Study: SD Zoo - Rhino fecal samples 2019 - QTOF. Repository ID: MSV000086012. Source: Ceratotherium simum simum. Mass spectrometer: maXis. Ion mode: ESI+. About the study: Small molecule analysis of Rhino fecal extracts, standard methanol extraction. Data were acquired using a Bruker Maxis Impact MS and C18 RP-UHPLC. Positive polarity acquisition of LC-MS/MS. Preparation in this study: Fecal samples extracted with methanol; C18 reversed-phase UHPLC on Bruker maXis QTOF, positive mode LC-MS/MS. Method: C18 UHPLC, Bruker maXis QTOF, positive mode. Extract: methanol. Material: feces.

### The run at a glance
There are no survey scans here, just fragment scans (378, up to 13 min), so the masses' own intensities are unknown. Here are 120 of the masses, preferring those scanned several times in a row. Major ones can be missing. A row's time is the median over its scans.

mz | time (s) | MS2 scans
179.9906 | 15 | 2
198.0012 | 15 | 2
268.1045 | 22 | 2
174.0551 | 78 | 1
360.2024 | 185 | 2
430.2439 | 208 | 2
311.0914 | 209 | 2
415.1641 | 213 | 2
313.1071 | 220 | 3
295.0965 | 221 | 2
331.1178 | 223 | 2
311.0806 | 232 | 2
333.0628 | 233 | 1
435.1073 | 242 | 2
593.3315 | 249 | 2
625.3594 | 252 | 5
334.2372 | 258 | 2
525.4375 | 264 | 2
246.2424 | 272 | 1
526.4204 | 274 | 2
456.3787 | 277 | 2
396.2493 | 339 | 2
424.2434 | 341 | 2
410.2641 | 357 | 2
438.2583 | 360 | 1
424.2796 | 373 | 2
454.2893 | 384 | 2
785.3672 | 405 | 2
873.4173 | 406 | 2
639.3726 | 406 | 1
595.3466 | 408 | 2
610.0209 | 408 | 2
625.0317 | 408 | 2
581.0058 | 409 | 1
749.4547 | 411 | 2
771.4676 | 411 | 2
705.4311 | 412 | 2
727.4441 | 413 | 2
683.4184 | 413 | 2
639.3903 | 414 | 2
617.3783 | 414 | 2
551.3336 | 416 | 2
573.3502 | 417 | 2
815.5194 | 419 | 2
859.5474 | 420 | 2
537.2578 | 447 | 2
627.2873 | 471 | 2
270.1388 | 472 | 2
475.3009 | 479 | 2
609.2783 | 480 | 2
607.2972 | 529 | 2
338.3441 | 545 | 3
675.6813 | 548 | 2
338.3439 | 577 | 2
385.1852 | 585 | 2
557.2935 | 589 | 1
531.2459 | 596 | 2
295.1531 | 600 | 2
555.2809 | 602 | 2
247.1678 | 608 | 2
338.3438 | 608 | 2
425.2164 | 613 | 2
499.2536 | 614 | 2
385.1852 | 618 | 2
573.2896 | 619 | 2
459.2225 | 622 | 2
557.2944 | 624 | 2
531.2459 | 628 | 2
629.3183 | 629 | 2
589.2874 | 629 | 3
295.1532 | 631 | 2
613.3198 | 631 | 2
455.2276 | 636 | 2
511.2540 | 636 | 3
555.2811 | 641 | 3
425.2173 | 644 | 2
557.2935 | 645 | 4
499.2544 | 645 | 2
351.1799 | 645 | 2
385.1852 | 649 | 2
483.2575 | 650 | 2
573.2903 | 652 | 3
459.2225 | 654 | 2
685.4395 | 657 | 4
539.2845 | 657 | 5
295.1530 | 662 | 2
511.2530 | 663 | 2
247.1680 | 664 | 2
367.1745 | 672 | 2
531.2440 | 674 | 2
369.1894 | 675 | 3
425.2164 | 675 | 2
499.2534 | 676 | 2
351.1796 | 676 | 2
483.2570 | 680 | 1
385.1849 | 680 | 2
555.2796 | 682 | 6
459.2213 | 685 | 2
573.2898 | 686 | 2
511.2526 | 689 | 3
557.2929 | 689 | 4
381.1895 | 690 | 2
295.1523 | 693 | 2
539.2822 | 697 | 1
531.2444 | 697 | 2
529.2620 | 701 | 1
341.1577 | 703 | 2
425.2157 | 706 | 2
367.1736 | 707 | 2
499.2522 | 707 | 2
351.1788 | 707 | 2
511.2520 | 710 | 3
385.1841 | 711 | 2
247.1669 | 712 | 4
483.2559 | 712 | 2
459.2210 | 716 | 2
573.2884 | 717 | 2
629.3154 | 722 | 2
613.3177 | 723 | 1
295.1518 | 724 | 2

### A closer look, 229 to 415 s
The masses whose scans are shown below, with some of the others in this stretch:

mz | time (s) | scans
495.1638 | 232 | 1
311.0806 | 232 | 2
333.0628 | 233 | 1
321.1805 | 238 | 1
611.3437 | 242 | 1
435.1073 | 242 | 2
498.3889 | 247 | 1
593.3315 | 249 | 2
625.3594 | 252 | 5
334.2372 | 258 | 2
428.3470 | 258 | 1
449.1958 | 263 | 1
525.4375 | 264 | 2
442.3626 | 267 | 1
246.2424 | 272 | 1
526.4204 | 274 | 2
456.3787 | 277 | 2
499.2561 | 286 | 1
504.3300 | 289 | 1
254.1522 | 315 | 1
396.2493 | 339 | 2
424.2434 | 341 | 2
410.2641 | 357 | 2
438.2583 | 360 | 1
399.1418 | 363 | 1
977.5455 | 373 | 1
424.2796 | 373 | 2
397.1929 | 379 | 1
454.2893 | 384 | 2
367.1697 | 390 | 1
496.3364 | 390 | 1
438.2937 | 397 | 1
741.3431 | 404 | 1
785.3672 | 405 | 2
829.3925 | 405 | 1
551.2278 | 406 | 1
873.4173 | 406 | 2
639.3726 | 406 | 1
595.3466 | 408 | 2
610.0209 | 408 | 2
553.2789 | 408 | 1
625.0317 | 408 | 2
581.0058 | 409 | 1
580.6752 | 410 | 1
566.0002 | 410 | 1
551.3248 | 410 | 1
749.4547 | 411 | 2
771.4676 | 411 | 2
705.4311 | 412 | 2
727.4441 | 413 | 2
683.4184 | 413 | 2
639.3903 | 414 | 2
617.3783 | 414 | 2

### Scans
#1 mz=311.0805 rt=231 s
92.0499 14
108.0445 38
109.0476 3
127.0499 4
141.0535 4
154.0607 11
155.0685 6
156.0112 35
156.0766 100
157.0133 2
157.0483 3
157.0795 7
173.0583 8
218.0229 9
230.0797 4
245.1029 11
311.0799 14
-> [M+H]+ of C12H14N4O4S, probably Sulfadimethoxine, COc1cc(NS(=O)(=O)c2ccc(N)cc2)nc(OC)n1. Estimated probability 0.79. Class: Benzene and substituted derivatives.
Chance of each structure for C12H14N4O4S [M+H]+:
  0.79 Sulfadimethoxine, COc1cc(NS(=O)(=O)c2ccc(N)cc2)nc(OC)n1
  0.09 sulphamoprine, COc1cc(OC)nc(NS(=O)(=O)c2ccc(N)cc2)n1
  0.05 Sulfadoxine, COc1ncnc(NS(=O)(=O)c2ccc(N)cc2)c1OC
  0.07 none of these
Peak formulas, by exact mass:
  92.0499: C6H6N+
  108.0445: C6H6NO+
  127.0499: C5H7N2O2+
  154.0607: C6H8N3O2+
  156.0112: C6H6NO2S+
  156.0766: C6H10N3O2+
  218.0229: C6H8N3O4S+ (C6H7N lost)
  245.1029: C12H13N4O2+ (H2O2S lost)
  311.0799: C12H15N4O4S+ precursor

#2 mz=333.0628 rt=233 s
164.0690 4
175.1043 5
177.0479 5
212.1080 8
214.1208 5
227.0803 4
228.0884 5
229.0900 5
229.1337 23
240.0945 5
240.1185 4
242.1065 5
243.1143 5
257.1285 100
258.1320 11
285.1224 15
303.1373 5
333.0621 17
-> Comes out with scan 1, and the two masses fit one molecule, C12H14N4O4S, as [M+H]+ there and [M+Na]+ here. That would make the ion C12H14N4NaO4S+.

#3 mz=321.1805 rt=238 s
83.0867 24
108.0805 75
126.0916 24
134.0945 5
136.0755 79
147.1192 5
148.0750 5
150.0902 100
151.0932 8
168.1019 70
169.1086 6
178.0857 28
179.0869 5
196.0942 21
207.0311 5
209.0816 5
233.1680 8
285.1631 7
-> Ion C17H25N2O4+, likely [M+H]+ of C17H24N2O4; structure open. Estimated probability 0.89.
Peak formulas, by exact mass:
  83.0867: C6H11+
  108.0805: C7H10N+
  126.0916: C7H12NO+
  136.0755: C8H10NO+
  148.0750: C9H10NO+
  150.0902: C9H12NO+
  168.1019: C9H14NO2+
  178.0857: C10H12NO2+

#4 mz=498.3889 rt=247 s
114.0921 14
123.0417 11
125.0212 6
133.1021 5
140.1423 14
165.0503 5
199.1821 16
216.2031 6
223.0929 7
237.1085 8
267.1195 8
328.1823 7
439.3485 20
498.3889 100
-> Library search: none. Formula: undetermined. Small ions: 140.1423 C9H18N+, 133.1021 C10H13+, 114.0921 C6H12NO+.

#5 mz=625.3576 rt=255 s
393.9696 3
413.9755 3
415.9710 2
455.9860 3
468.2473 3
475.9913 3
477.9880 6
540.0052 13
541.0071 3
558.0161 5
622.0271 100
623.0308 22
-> Best ion formula, uncertain: C34H49N4O7+. A better scan would help confirm this. Some main peaks are unassigned, so the spectrum may be mixed.

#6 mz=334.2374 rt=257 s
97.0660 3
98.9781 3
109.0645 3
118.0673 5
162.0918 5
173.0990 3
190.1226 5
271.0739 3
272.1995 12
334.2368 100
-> Composition C20H32NO3+; not identified further. Estimated probability 0.98.
Chance of each structure:
  0.28 Gestronol, CC(=O)C1(O)CCC2C3CCC4=CC(=O)CCC4C3CCC21C as [M+NH4]+
  0.05 COCOC(Cc1cc(C2CC2)ccn1)(C(C)=O)C(C)CC(C)C as [M+H]+
  0.67 none of these
Peak formulas, by exact mass:
  97.0660: C6H9O+
  109.0645: C7H9O+
  162.0918: C10H12NO+
  190.1226: C12H16NO+
  272.1995: C18H26NO+ (C2H6O2 lost)
  334.2368: C20H32NO3+ precursor

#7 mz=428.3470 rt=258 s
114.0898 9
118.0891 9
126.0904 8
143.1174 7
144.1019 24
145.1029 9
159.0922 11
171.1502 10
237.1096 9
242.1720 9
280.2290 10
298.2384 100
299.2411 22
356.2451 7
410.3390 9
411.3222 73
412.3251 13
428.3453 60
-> Best ion formula, uncertain: C23H46N3O4+. Estimated probability 0.82.
Chance of each structure for C23H45N3O4 [M+H]+:
  0.18 CC(=O)NCCCCNCCCNC(=O)CCCCCCCCCCCCC(=O)O (in silico)
  0.82 none of these
Peak formulas, by exact mass:
  126.0904: C7H12NO+
  143.1174: C7H15N2O+
  144.1019: C7H14NO2+
  159.0922: C10H11N2+
  171.1502: C9H19N2O+
  280.2290: C17H30NO2+
  298.2384: C17H32NO3+
  410.3390: C23H44N3O3+ (H2O lost)
  411.3222: C23H43N2O4+ (NH3 lost)
  428.3453: C23H46N3O4+ precursor

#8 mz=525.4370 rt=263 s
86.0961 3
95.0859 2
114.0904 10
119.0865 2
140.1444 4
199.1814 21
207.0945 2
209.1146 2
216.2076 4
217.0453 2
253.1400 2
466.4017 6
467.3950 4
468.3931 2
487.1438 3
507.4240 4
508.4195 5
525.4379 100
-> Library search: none. Candidate ion formulas, none certain: C29H57N4O4+, score 0.29. Mass differences fit H2O to 507.4240. Small ions: 140.1444 C9H18N+, 119.0865 C9H11+, 95.0859 C7H11+, 86.0961 C5H12N+.

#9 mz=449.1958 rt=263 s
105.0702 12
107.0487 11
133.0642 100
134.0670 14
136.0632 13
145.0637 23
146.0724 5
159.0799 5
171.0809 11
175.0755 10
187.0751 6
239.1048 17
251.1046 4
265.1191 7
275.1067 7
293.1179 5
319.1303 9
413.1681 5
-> Ion C27H29O6+, likely [M+H]+ of C27H28O6; structure open. Estimated probability 0.85.
Peak formulas, by exact mass:
  105.0702: C8H9+
  107.0487: C7H7O+
  133.0642: C9H9O+
  145.0637: C10H9O+
  159.0799: C11H11O+
  171.0809: C12H11O+
  175.0755: C11H11O2+
  187.0751: C12H11O2+
  275.1067: C19H15O2+
  293.1179: C19H17O3+

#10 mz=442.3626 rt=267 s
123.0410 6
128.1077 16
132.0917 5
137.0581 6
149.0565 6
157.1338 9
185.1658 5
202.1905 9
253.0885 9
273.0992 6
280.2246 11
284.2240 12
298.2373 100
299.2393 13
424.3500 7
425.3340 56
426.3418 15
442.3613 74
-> Ion C24H48N3O4+, likely [M+H]+ of C24H47N3O4; structure open. Estimated probability 0.84. Class: Fatty Acyls.
Peak formulas, by exact mass:
  128.1077: C7H14NO+
  149.0565: C4H9N2O4+
  157.1338: C8H17N2O+
  185.1658: C10H21N2O+
  202.1905: C10H24N3O+
  280.2246: C12H30N3O4+
  284.2240: C16H30NO3+
  298.2373: C17H32NO3+
  442.3613: C24H48N3O4+ precursor

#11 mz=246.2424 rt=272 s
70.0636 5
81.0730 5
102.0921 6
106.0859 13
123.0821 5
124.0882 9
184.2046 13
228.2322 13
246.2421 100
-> Composition C14H32NO2+; not identified further. A better scan would help confirm this.

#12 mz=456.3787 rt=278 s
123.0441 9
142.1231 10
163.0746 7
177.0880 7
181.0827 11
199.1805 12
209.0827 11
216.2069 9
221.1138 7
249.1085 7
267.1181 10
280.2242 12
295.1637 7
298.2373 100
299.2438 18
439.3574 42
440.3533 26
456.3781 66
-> Ion C25H50N3O4+, likely [M+H]+ of C25H49N3O4; structure open. Estimated probability 0.81.
Peak formulas, by exact mass:
  142.1231: C8H16NO+
  163.0746: C10H11O2+
  177.0880: C6H13N2O4+
  199.1805: C11H23N2O+
  216.2069: C11H26N3O+
  280.2242: C12H30N3O4+
  298.2373: C17H32NO3+
  456.3781: C25H50N3O4+ precursor

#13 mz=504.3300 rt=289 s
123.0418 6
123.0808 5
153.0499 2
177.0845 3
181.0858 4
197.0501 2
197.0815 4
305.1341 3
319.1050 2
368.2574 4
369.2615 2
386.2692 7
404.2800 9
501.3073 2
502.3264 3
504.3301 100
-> Best ion formula, uncertain: C27H47NNaO6+. Estimated probability 0.76.
Peak formulas, by exact mass:
  123.0808: C8H11O+
  305.1341: C15H22NaO5+

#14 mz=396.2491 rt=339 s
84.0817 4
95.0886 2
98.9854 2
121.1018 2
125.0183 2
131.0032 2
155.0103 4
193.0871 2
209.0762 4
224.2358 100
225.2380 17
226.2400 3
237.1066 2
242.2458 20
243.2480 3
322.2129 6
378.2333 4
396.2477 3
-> Ion C18H39NO6P+, likely [M+H]+ of C18H38NO6P; structure open. Estimated probability 0.79.
Peak formulas, by exact mass:
  155.0103: C3H8O5P+
  224.2358: C15H30N+
  322.2129: C15H33NO4P+ (C3H6O2 lost)
  396.2477: C18H39NO6P+ precursor

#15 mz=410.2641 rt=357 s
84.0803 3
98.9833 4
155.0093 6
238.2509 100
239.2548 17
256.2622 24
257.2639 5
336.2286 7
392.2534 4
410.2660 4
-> Best ion formula, uncertain: C19H41NO6P+. A better scan would help confirm this.

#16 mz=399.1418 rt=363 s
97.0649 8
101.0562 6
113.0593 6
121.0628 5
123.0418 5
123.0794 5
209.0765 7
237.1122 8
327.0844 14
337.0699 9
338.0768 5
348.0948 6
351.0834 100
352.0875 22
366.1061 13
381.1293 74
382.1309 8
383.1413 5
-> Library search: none. Formula: undetermined. Mass differences fit H2O to 381.1293.

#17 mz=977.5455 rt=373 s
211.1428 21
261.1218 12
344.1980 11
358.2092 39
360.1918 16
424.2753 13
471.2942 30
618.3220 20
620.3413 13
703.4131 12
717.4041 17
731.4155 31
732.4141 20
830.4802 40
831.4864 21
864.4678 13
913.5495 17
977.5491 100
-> Best ion formula, uncertain: C51H77N8O9S+. A better scan would help confirm this. Estimated probability 0.73.
Chance of each structure for C51H76N8O9S [M+H]+:
  0.24 CCC(C)C1N=C(O)C(Cc2ccccc2)N=C(O)C(CC(C)C)N=C(O)C2CCCN2C(=O)C(Cc2ccccc2)N=C(O)C(C(C)C)N=C(O)C(CC(C)C)N=C(O)C(CC[S+](C)[O-])N=C1O
  0.12 Cyclolinopeptide E, CCC(C)C1NC(=O)C(Cc2ccccc2)NC(=O)C(C(C)CC)NC(=O)C2CCCN2C(=O)C(Cc2ccccc2)NC(=O)C(C(C)C)NC(=O)C(C(C)CC)NC(=O)C(CC[S+](C)[O-])NC1=O
  0.64 none of these

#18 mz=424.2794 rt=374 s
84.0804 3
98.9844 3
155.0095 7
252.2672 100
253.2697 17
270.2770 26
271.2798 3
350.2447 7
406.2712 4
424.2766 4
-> Ion C20H43NO6P+, likely [M+H]+ of C20H42NO6P; structure open. Estimated probability 0.90.
Peak formulas, by exact mass:
  155.0095: C3H8O5P+
  252.2672: C17H34N+
  350.2447: C17H37NO4P+ (C3H6O2 lost)
  406.2712: C20H41NO5P+ (H2O lost)

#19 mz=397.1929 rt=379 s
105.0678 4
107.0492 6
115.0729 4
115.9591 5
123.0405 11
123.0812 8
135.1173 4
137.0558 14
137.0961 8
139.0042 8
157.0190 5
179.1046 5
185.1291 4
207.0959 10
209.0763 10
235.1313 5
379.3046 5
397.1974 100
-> Best ion formula, uncertain: C17H30N2NaO7+. A better scan would help confirm this. Estimated probability 0.71.
Chance of each structure for C17H30N2O7 [M+Na]+:
  0.33 trospectomycin, CCCCC1CC(=O)C2(O)OC3C(NC)C(O)C(NC)C(O)C3OC2O1
  0.67 none of these
Peak formulas, by exact mass:
  107.0492: C7H7O+
  123.0812: C8H11O+
  135.1173: C10H15+
  137.0961: C9H13O+
  179.1046: C9H16NaO2+
  397.1974: C17H30N2NaO7+ precursor

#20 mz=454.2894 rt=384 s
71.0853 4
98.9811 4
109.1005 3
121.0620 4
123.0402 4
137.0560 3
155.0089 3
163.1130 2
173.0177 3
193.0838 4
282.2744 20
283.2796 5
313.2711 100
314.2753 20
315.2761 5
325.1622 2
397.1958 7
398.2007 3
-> Composition C21H45NO7P+; not identified further. A better scan would help confirm this.

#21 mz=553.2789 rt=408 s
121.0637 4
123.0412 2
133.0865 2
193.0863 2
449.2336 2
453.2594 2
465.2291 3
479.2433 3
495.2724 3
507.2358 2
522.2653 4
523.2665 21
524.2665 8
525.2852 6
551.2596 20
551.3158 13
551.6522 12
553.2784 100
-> Best ion formula, uncertain: C30H42NaO8+. A better scan would help confirm this.

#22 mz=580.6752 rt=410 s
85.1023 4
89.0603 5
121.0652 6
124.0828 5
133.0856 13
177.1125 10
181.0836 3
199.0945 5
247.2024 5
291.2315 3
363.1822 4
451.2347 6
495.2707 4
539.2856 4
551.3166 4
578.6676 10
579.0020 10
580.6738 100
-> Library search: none. Formula: undetermined. Small ions: 89.0603 C4H9O2+, 85.1023 C6H13+. Commonly read as 89.0603 (polyethylene glycol unit), though other structures fit.

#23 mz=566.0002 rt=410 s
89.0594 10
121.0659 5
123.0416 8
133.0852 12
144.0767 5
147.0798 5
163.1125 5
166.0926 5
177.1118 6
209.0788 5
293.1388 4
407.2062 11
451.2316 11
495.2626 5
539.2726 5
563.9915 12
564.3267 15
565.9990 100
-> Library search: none. Formula: undetermined. Small ions: 89.0594 C4H9O2+. Commonly read as 89.0594 (polyethylene glycol unit), though other structures fit.

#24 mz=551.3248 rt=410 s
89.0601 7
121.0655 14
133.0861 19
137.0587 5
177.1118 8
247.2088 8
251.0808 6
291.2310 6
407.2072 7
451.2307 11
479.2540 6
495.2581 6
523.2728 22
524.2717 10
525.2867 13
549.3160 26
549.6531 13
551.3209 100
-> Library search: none. Formula: undetermined. Small ions: 89.0601 C4H9O2+. Commonly read as 89.0601 (polyethylene glycol unit), though other structures fit.

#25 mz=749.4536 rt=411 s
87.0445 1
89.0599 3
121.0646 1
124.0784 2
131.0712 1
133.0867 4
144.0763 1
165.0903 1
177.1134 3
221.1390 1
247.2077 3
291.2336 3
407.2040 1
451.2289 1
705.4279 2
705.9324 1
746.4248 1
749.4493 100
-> Best ion formula, uncertain: C34H69O17+. A better scan would help confirm this. Estimated probability 0.70.
Peak formulas, by exact mass:
  87.0445: C4H7O2+
  89.0599: C4H9O2+
  131.0712: C6H11O3+
  133.0867: C6H13O3+
  165.0903: C10H13O2+
  177.1134: C8H17O4+
  221.1390: C10H21O5+
  247.2077: C17H27O+
  291.2336: C19H31O2+
  705.4279: C32H65O16+ (C2H4O lost)
  749.4493: C34H69O17+ precursor

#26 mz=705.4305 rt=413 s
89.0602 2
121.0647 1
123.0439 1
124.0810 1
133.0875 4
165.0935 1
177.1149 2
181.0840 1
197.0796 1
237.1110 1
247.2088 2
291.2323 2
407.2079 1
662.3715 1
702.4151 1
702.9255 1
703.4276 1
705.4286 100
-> Best ion formula, uncertain: C32H65O16+. A better scan would help confirm this.

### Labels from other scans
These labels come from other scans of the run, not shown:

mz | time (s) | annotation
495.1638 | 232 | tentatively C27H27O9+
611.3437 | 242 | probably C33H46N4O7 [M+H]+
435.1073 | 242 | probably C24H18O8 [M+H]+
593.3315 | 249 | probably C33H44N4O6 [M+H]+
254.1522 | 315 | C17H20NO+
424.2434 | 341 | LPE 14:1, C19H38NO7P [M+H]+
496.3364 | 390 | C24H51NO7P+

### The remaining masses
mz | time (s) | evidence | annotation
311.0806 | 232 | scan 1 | likely Sulfadimethoxine, C12H14N4O4S [M+H]+, often an added standard
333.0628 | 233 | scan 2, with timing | probably [M+Na]+ of the molecule that gives 311.0806 (likely Sulfadimethoxine), often an added standard
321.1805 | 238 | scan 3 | probably C17H24N2O4 [M+H]+
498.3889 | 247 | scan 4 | unlabelled
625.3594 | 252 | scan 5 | tentatively C34H49N4O7+ (the spectrum may be mixed)
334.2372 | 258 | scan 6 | C20H32NO3+
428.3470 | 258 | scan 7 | tentatively C23H46N3O4+
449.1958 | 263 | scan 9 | probably C27H28O6 [M+H]+
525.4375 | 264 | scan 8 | unlabelled
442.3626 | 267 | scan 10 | probably C24H47N3O4 [M+H]+
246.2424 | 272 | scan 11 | probably C14H32NO2+
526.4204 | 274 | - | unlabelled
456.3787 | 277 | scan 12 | probably C25H49N3O4 [M+H]+
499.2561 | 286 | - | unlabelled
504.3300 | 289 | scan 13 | tentatively C27H47NNaO6+
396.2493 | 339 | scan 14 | probably C18H38NO6P [M+H]+
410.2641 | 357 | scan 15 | tentatively C19H41NO6P+
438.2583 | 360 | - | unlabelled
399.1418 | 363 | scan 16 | unlabelled
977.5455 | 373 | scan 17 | tentatively C51H77N8O9S+
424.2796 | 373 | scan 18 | probably C20H42NO6P [M+H]+
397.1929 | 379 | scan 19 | tentatively C17H30N2NaO7+
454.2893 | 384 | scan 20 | probably C21H45NO7P+
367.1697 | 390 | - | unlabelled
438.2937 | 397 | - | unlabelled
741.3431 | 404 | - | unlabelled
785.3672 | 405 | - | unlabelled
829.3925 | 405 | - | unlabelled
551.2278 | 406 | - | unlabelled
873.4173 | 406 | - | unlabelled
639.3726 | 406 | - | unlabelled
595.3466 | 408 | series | likely a PEG-type polymer or detergent, in a series with steps of C2H4O
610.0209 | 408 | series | likely a PEG-type polymer or detergent, in a series with steps of C2H4O
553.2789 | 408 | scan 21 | tentatively C30H42NaO8+
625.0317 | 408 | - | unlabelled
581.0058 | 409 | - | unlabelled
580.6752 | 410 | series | likely a PEG-type polymer or detergent, in a series with steps of C2H4O
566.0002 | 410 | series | likely a PEG-type polymer or detergent, in a series with steps of C2H4O
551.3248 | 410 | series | likely a PEG-type polymer or detergent, in a series with steps of C2H4O
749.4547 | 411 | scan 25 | tentatively C34H69O17+, in a PEG-type series, so probably a contaminant
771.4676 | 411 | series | likely a PEG-type polymer or detergent, in a series with steps of C2H4O
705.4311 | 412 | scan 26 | tentatively C32H65O16+, in a PEG-type series, so probably a contaminant
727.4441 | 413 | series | likely a PEG-type polymer or detergent, in a series with steps of C2H4O
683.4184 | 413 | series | likely a PEG-type polymer or detergent, in a series with steps of C2H4O
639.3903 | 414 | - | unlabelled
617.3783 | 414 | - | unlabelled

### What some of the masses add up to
- At 232 s, 2 masses probably come from one molecule, likely Sulfadimethoxine (C12H14N4O4S), often an added standard: 311.0806 [M+H]+ and 333.0628 [M+Na]+.